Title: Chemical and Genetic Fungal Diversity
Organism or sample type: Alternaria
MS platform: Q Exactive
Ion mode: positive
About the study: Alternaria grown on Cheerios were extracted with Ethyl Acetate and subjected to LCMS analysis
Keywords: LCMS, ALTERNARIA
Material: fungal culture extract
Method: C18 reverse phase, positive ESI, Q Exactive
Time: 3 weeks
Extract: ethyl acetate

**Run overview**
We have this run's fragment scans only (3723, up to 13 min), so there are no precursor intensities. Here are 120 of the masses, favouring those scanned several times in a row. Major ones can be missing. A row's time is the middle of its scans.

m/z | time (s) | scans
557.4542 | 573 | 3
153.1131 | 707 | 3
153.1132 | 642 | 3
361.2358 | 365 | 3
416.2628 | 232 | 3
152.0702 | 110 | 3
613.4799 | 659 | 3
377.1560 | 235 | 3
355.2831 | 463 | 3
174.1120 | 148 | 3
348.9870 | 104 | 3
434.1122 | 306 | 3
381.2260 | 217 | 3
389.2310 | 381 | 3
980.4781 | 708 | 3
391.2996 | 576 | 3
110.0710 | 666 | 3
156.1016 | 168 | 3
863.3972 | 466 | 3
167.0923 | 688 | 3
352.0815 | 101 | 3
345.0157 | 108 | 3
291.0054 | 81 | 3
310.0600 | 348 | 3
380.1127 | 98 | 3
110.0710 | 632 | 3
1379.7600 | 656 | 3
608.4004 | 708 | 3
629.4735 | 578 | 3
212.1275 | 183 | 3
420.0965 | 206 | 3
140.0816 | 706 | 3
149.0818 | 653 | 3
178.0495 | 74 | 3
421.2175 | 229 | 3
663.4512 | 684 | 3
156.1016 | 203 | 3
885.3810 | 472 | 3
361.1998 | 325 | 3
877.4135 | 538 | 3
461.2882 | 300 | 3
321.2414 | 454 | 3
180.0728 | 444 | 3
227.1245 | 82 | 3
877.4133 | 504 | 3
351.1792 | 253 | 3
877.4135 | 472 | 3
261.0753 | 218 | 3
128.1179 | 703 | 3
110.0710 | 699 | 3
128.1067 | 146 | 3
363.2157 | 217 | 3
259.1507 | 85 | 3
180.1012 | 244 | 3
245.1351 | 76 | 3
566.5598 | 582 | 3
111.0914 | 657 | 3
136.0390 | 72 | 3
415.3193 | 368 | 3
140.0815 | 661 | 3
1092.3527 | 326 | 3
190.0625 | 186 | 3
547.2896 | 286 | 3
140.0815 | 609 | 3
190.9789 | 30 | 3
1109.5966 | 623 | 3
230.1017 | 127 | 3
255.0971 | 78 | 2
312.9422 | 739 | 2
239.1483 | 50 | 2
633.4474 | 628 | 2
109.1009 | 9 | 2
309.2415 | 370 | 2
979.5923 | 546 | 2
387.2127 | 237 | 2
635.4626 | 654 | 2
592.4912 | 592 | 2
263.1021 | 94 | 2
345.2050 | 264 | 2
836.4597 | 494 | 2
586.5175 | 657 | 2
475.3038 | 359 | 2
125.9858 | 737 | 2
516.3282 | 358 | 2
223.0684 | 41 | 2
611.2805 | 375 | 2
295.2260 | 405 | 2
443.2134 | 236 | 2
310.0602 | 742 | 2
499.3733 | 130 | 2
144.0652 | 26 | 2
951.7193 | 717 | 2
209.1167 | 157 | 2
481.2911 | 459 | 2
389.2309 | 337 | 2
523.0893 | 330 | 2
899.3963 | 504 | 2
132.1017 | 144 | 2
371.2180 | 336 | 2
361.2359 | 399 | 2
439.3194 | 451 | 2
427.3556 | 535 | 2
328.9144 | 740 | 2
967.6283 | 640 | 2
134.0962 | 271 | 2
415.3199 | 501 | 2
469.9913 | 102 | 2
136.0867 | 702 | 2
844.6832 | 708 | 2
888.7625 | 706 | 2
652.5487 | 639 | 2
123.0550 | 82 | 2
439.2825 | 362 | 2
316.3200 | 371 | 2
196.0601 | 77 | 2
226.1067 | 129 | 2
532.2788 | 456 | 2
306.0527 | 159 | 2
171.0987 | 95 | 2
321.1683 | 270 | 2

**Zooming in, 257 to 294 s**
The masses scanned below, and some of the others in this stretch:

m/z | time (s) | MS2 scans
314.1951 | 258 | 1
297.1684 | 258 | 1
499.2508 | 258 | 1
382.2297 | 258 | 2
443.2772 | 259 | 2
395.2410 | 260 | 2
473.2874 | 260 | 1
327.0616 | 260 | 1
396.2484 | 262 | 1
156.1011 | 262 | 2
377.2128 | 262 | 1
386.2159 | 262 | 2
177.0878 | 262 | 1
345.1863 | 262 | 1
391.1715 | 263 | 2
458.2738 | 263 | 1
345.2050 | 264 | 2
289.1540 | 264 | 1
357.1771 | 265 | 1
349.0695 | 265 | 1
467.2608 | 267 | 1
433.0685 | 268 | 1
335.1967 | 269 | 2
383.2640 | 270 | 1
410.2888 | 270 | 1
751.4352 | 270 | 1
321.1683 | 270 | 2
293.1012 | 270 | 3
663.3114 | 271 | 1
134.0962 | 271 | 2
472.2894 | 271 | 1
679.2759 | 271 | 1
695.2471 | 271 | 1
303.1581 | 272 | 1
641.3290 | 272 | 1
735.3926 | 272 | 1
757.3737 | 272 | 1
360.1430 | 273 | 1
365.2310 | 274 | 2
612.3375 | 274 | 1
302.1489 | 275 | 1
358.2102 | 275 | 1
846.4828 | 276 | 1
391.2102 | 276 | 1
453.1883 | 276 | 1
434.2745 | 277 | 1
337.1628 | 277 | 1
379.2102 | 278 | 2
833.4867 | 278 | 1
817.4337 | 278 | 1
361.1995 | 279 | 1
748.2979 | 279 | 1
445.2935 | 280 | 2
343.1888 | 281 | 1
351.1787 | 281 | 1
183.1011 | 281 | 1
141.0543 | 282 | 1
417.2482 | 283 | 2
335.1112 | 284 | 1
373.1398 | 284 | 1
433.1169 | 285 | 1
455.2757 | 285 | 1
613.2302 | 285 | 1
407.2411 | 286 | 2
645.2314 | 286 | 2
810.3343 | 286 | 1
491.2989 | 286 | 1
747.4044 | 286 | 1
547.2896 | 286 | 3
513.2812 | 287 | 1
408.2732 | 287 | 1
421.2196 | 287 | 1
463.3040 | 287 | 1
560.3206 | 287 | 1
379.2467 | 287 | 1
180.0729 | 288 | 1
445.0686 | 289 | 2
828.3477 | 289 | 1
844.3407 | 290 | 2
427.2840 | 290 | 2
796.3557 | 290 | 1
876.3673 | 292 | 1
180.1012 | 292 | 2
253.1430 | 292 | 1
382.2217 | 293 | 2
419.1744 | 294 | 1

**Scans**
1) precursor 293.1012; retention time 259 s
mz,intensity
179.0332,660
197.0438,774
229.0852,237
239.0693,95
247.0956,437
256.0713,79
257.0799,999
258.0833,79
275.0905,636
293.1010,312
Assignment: Precursor loses H2O to 275.0905, 2 H2O to 257.0799, CH2O2 to 247.0956, CH2O2 + H2O to 229.0852. Likely Altenuene, COc1cc(O)c2c(c1)C1=CC(O)C(O)CC1(C)OC2=O or a close isomer (C15H16O6, [M+H]+).
Ranked candidates for C15H16O6 [M+H]+:
- Altenuene, COc1cc(O)c2c(c1)C1=CC(O)C(O)CC1(C)OC2=O (0.49)
- none of these (0.51)

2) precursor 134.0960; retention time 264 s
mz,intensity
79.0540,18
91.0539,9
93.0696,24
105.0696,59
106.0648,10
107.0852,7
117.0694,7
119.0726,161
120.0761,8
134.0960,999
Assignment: The ion is C9H12N+. Possibly formed in the source.

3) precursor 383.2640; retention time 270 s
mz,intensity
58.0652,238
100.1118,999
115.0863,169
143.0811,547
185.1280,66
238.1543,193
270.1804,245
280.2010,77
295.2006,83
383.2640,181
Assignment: C19H35N4O4+; most likely C19H34N4O4 as [M+H]+. No structure assigned. Likely class: Carboxylic acids and derivatives.

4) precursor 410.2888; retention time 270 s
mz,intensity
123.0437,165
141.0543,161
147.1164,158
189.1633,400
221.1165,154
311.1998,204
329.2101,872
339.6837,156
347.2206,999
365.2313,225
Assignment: C23H40NO5+; most likely C23H36O5 as [M+NH4]+. No structure assigned. Likely class: Prenol lipids.

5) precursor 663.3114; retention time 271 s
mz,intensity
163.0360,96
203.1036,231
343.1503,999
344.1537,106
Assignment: The ion is C36H48NaO10+.

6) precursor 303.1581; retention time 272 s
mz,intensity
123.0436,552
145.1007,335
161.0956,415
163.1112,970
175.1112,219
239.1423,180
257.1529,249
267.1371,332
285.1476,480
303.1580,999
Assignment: The ion is C18H23O4+.

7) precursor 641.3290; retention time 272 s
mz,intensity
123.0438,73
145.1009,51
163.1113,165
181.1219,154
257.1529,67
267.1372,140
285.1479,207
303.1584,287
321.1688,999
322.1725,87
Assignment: The ion is C36H49O10+.

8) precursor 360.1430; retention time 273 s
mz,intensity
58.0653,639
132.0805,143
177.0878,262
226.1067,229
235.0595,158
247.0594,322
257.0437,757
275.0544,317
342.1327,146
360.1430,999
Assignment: Precursor loses H2O to 342.1327. C19H22NO6+; most likely C19H21NO6 as [M+H]+. No structure assigned. A better scan would help confirm this.

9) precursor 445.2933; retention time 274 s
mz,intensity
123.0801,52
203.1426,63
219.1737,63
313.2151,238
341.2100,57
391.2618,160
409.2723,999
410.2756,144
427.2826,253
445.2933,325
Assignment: The ion is C27H41O5+.

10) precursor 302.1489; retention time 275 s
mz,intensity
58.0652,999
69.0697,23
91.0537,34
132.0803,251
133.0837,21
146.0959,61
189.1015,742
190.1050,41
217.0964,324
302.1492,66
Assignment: Tentative composition C16H20N3O3+.

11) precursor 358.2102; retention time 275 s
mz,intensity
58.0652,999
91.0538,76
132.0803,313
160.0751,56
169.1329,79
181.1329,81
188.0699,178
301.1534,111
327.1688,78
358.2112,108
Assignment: Tentative composition C20H28N3O3+.

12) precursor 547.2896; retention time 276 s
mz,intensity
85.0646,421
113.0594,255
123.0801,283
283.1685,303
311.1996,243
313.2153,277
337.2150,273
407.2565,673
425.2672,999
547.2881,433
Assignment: Tentative composition C30H43O9+.

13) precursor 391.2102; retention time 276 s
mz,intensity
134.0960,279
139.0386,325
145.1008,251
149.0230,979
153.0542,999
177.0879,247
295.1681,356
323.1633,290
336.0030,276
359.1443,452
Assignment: C22H31O6+; most likely C22H30O6 as [M+H]+. No structure assigned. Likely class: Prenol lipids.

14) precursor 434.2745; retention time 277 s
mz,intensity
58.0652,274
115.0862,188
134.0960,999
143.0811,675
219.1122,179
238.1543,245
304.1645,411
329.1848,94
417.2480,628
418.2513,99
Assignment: C22H36N5O4+; most likely C22H32N4O4 as [M+NH4]+. No structure assigned. Likely class: Carboxylic acids and derivatives.

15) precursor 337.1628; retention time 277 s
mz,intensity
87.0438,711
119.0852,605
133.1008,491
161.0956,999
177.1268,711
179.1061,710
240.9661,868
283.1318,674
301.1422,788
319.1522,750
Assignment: Precursor loses H2O to 319.1522, 2 H2O to 301.1422, 3 H2O to 283.1318. C18H25O6+; most likely C18H24O6 as [M+H]+. No structure assigned.
Ranked candidates for C18H24O6 [M+H]+:
- Dihydrotetrodecamycin, CC1OC(=O)C2=C1OC1C(O)C3(O)CCCCC3C(C)(C2=O)C1C (0.05)
- CC(CCC(=O)O)C1=CCC2(C)OC3=C(CC12)C(=O)C(O)CC3O (in silico) (0.03)
- none of these (0.92)

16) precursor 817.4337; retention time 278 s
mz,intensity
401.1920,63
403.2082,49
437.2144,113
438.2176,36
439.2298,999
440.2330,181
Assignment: Tentative composition C48H62N2NaO8+. Another ion of the same compound would help confirm this.

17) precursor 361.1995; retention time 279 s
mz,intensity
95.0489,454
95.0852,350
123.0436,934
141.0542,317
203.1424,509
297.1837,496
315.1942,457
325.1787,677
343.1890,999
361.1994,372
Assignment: The ion is C21H29O5+. Likely class: Prenol lipids.

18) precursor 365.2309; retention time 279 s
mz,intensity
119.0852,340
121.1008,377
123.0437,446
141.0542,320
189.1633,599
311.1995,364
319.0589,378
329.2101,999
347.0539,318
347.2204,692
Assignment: The ion is C21H33O5+.

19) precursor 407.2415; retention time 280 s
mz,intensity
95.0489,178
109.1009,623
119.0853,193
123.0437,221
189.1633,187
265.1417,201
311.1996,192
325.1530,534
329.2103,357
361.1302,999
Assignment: C23H35O6+; most likely C23H34O6 as [M+H]+. No structure assigned.

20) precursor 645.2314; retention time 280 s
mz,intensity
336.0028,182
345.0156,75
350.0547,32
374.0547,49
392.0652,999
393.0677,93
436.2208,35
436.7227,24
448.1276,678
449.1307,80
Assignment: Tentative composition C33H39O13+. The selected precursor is its M+2 isotope peak.

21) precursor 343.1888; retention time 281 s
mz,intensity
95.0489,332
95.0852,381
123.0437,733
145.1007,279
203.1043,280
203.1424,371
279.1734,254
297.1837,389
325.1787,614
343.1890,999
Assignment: The ion is C21H27O4+. Likely class: Prenol lipids.

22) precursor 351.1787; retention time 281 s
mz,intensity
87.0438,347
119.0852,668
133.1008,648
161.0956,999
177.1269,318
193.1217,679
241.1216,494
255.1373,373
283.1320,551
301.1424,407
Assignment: Tentative composition C19H27O6+.

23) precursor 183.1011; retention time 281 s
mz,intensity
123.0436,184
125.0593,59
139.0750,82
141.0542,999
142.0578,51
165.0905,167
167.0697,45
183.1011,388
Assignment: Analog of 2-Methyl-5-(prop-1-en-2-yl)cyclohex-3-enone (C=C(C)C1C=CC(C)C(=O)C1); mass difference +31.9898, +O2. Formula C10H14O3, [M+H]+. Likely change: two more oxygens. The scaffold is a hypothesis.

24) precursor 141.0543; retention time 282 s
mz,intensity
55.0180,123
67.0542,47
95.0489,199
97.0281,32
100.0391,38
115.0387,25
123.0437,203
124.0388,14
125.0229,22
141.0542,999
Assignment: The ion is C7H9O3+.

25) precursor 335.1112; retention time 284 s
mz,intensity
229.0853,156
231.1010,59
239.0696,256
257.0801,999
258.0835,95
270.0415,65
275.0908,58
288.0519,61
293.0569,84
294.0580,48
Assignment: C17H19O7+; most likely C17H18O7 as [M+H]+. No structure assigned.

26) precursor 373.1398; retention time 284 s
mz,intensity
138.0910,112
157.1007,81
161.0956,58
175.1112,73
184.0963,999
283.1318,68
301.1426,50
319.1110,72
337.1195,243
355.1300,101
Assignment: Precursor loses H2O to 355.1300, 2 H2O to 337.1195. Fragments with one fitting formula: 157.1007 C12H13+, 138.0910 C8H12NO+. No formula scored well. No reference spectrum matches.

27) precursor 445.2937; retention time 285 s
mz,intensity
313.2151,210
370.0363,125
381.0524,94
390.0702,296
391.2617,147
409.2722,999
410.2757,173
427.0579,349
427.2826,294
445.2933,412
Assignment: Precursor loses H2O to 427.2826, 2 H2O to 409.2722, 3 H2O to 391.2617. C27H41O5+; most likely C27H40O5 as [M+H]+. No structure assigned.

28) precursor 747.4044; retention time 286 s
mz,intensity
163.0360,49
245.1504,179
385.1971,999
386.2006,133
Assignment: The ion is C42H60NaO10+. Likely class: Naphthopyrans.

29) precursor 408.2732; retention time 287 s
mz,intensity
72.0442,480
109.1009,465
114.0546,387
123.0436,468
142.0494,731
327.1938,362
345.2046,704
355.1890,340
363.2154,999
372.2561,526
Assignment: The ion is C23H38NO5+.

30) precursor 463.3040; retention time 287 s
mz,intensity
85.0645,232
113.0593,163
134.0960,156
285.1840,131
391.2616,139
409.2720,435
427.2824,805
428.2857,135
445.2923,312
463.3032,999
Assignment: C27H43O6+; most likely C27H42O6 as [M+H]+. No structure assigned. Likely class: Steroids and steroid derivatives.

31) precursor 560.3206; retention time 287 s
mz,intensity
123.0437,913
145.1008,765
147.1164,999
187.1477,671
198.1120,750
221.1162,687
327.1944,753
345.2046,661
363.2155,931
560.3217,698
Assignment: Tentative composition C31H46NO8+.

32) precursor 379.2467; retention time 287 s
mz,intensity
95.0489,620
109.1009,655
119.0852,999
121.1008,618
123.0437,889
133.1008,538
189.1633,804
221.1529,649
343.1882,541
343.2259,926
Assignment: The ion is C22H35O5+. Likely class: Prenol lipids.

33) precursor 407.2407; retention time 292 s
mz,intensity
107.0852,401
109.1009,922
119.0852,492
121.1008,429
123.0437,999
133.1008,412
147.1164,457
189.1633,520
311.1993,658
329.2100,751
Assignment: Fragments with one fitting formula: 147.1164 C11H15+, 123.0437 C7H7O2+, 121.1008 C9H13+, 119.0852 C9H11+, 109.1009 C8H13+. Formula candidates: C23H35O6+, score 0.40. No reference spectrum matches. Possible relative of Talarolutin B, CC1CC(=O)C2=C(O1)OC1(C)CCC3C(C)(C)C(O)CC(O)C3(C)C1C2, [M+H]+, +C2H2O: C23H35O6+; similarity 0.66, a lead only.

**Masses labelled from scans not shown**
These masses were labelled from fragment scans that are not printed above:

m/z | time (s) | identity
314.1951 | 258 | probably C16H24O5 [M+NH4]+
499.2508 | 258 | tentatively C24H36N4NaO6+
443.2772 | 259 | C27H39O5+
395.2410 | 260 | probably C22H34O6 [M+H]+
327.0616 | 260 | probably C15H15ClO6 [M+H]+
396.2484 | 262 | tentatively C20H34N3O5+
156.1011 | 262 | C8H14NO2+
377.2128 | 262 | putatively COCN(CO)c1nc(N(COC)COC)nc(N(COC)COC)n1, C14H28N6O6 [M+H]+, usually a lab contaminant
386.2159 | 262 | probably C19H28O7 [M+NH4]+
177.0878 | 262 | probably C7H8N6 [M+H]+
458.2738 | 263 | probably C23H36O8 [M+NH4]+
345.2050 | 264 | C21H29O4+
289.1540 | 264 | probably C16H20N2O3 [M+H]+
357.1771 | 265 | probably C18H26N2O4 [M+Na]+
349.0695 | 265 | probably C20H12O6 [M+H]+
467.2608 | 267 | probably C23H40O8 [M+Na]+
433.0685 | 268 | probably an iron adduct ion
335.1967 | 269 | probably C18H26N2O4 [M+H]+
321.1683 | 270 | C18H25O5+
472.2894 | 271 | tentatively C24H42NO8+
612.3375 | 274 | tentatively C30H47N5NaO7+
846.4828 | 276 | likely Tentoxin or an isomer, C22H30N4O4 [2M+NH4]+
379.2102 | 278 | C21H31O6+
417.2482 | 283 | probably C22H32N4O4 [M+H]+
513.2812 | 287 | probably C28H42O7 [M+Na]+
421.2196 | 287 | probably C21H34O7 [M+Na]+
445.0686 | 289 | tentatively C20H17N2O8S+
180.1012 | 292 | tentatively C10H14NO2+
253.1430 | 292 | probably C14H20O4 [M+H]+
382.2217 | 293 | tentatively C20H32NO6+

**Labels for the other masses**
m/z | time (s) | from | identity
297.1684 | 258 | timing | probably [M+H]+ of the molecule that gives 314.1951 (C16H24O5)
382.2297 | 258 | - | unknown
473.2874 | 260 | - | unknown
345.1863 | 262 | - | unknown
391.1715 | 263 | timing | probably [M+Na]+ of the molecule that gives 386.2159 (C19H28O7)
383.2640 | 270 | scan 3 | probably C19H34N4O4 [M+H]+
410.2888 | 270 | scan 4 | probably C23H36O5 [M+NH4]+
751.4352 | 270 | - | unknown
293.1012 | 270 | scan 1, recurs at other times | likely Altenuene or an isomer, C15H16O6 [M+H]+ (perhaps background, or a peak's tail)
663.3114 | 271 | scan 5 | C36H48NaO10+
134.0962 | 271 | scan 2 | C9H12N+
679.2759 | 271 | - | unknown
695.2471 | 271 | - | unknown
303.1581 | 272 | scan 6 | C18H23O4+
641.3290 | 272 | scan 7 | C36H49O10+
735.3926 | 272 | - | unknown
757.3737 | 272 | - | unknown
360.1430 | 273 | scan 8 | probably C19H21NO6 [M+H]+
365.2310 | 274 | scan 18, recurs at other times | C21H33O5+ (perhaps background, or a peak's tail)
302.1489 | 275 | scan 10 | tentatively C16H20N3O3+
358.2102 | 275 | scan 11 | tentatively C20H28N3O3+
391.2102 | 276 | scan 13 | probably C22H30O6 [M+H]+
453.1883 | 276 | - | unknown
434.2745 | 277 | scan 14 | probably C22H32N4O4 [M+NH4]+
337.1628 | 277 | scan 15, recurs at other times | probably C18H24O6 [M+H]+ (perhaps background, or a peak's tail)
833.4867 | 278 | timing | probably [2M+H]+ of the molecule that gives 434.2745 (C22H32N4O4)
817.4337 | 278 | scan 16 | tentatively C48H62N2NaO8+
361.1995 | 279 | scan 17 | C21H29O5+
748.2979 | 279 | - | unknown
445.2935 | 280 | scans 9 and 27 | probably C27H40O5 [M+H]+
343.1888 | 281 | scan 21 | C21H27O4+
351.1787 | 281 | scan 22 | tentatively C19H27O6+
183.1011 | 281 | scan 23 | probably C10H14O3 [M+H]+
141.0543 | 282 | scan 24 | C7H9O3+
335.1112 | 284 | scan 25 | probably C17H18O7 [M+H]+
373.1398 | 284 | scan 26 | unknown
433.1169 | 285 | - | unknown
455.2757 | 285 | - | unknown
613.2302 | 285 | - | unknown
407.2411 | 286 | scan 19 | probably C23H34O6 [M+H]+
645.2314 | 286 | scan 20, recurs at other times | perhaps an isotope peak of C33H39O13+ (perhaps background, or a peak's tail)
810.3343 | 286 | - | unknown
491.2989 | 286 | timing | probably [M+H]+ of the molecule that gives 513.2812 (C28H42O7)
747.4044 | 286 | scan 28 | C42H60NaO10+
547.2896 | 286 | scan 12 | tentatively C30H43O9+
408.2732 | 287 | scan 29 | C23H38NO5+
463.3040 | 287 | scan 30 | probably C27H42O6 [M+H]+
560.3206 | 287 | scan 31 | tentatively C31H46NO8+
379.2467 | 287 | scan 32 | C22H35O5+
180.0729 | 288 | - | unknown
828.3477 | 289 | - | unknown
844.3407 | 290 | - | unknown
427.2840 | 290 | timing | probably [M+H-2H2O]+ of the molecule that gives 463.3040 (C27H42O6)
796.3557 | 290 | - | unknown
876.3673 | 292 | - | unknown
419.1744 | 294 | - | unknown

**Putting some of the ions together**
- At 258 s, 2 masses probably come from one molecule, C16H24O5: 314.1951 [M+NH4]+ and 297.1684 [M+H]+.
- At 262 s, 2 masses probably come from one molecule, C19H28O7: 386.2159 [M+NH4]+ and 391.1715 [M+Na]+.
- At 277 s, 2 masses probably come from one molecule, C22H32N4O4: 434.2745 [M+NH4]+ and 833.4867 [2M+H]+.
- At 287 s, 2 masses probably come from one molecule, C28H42O7: 513.2812 [M+Na]+ and 491.2989 [M+H]+.
- At 287 s, 2 masses probably come from one molecule, C27H42O6: 463.3040 [M+H]+ and 427.2840 [M+H-2H2O]+.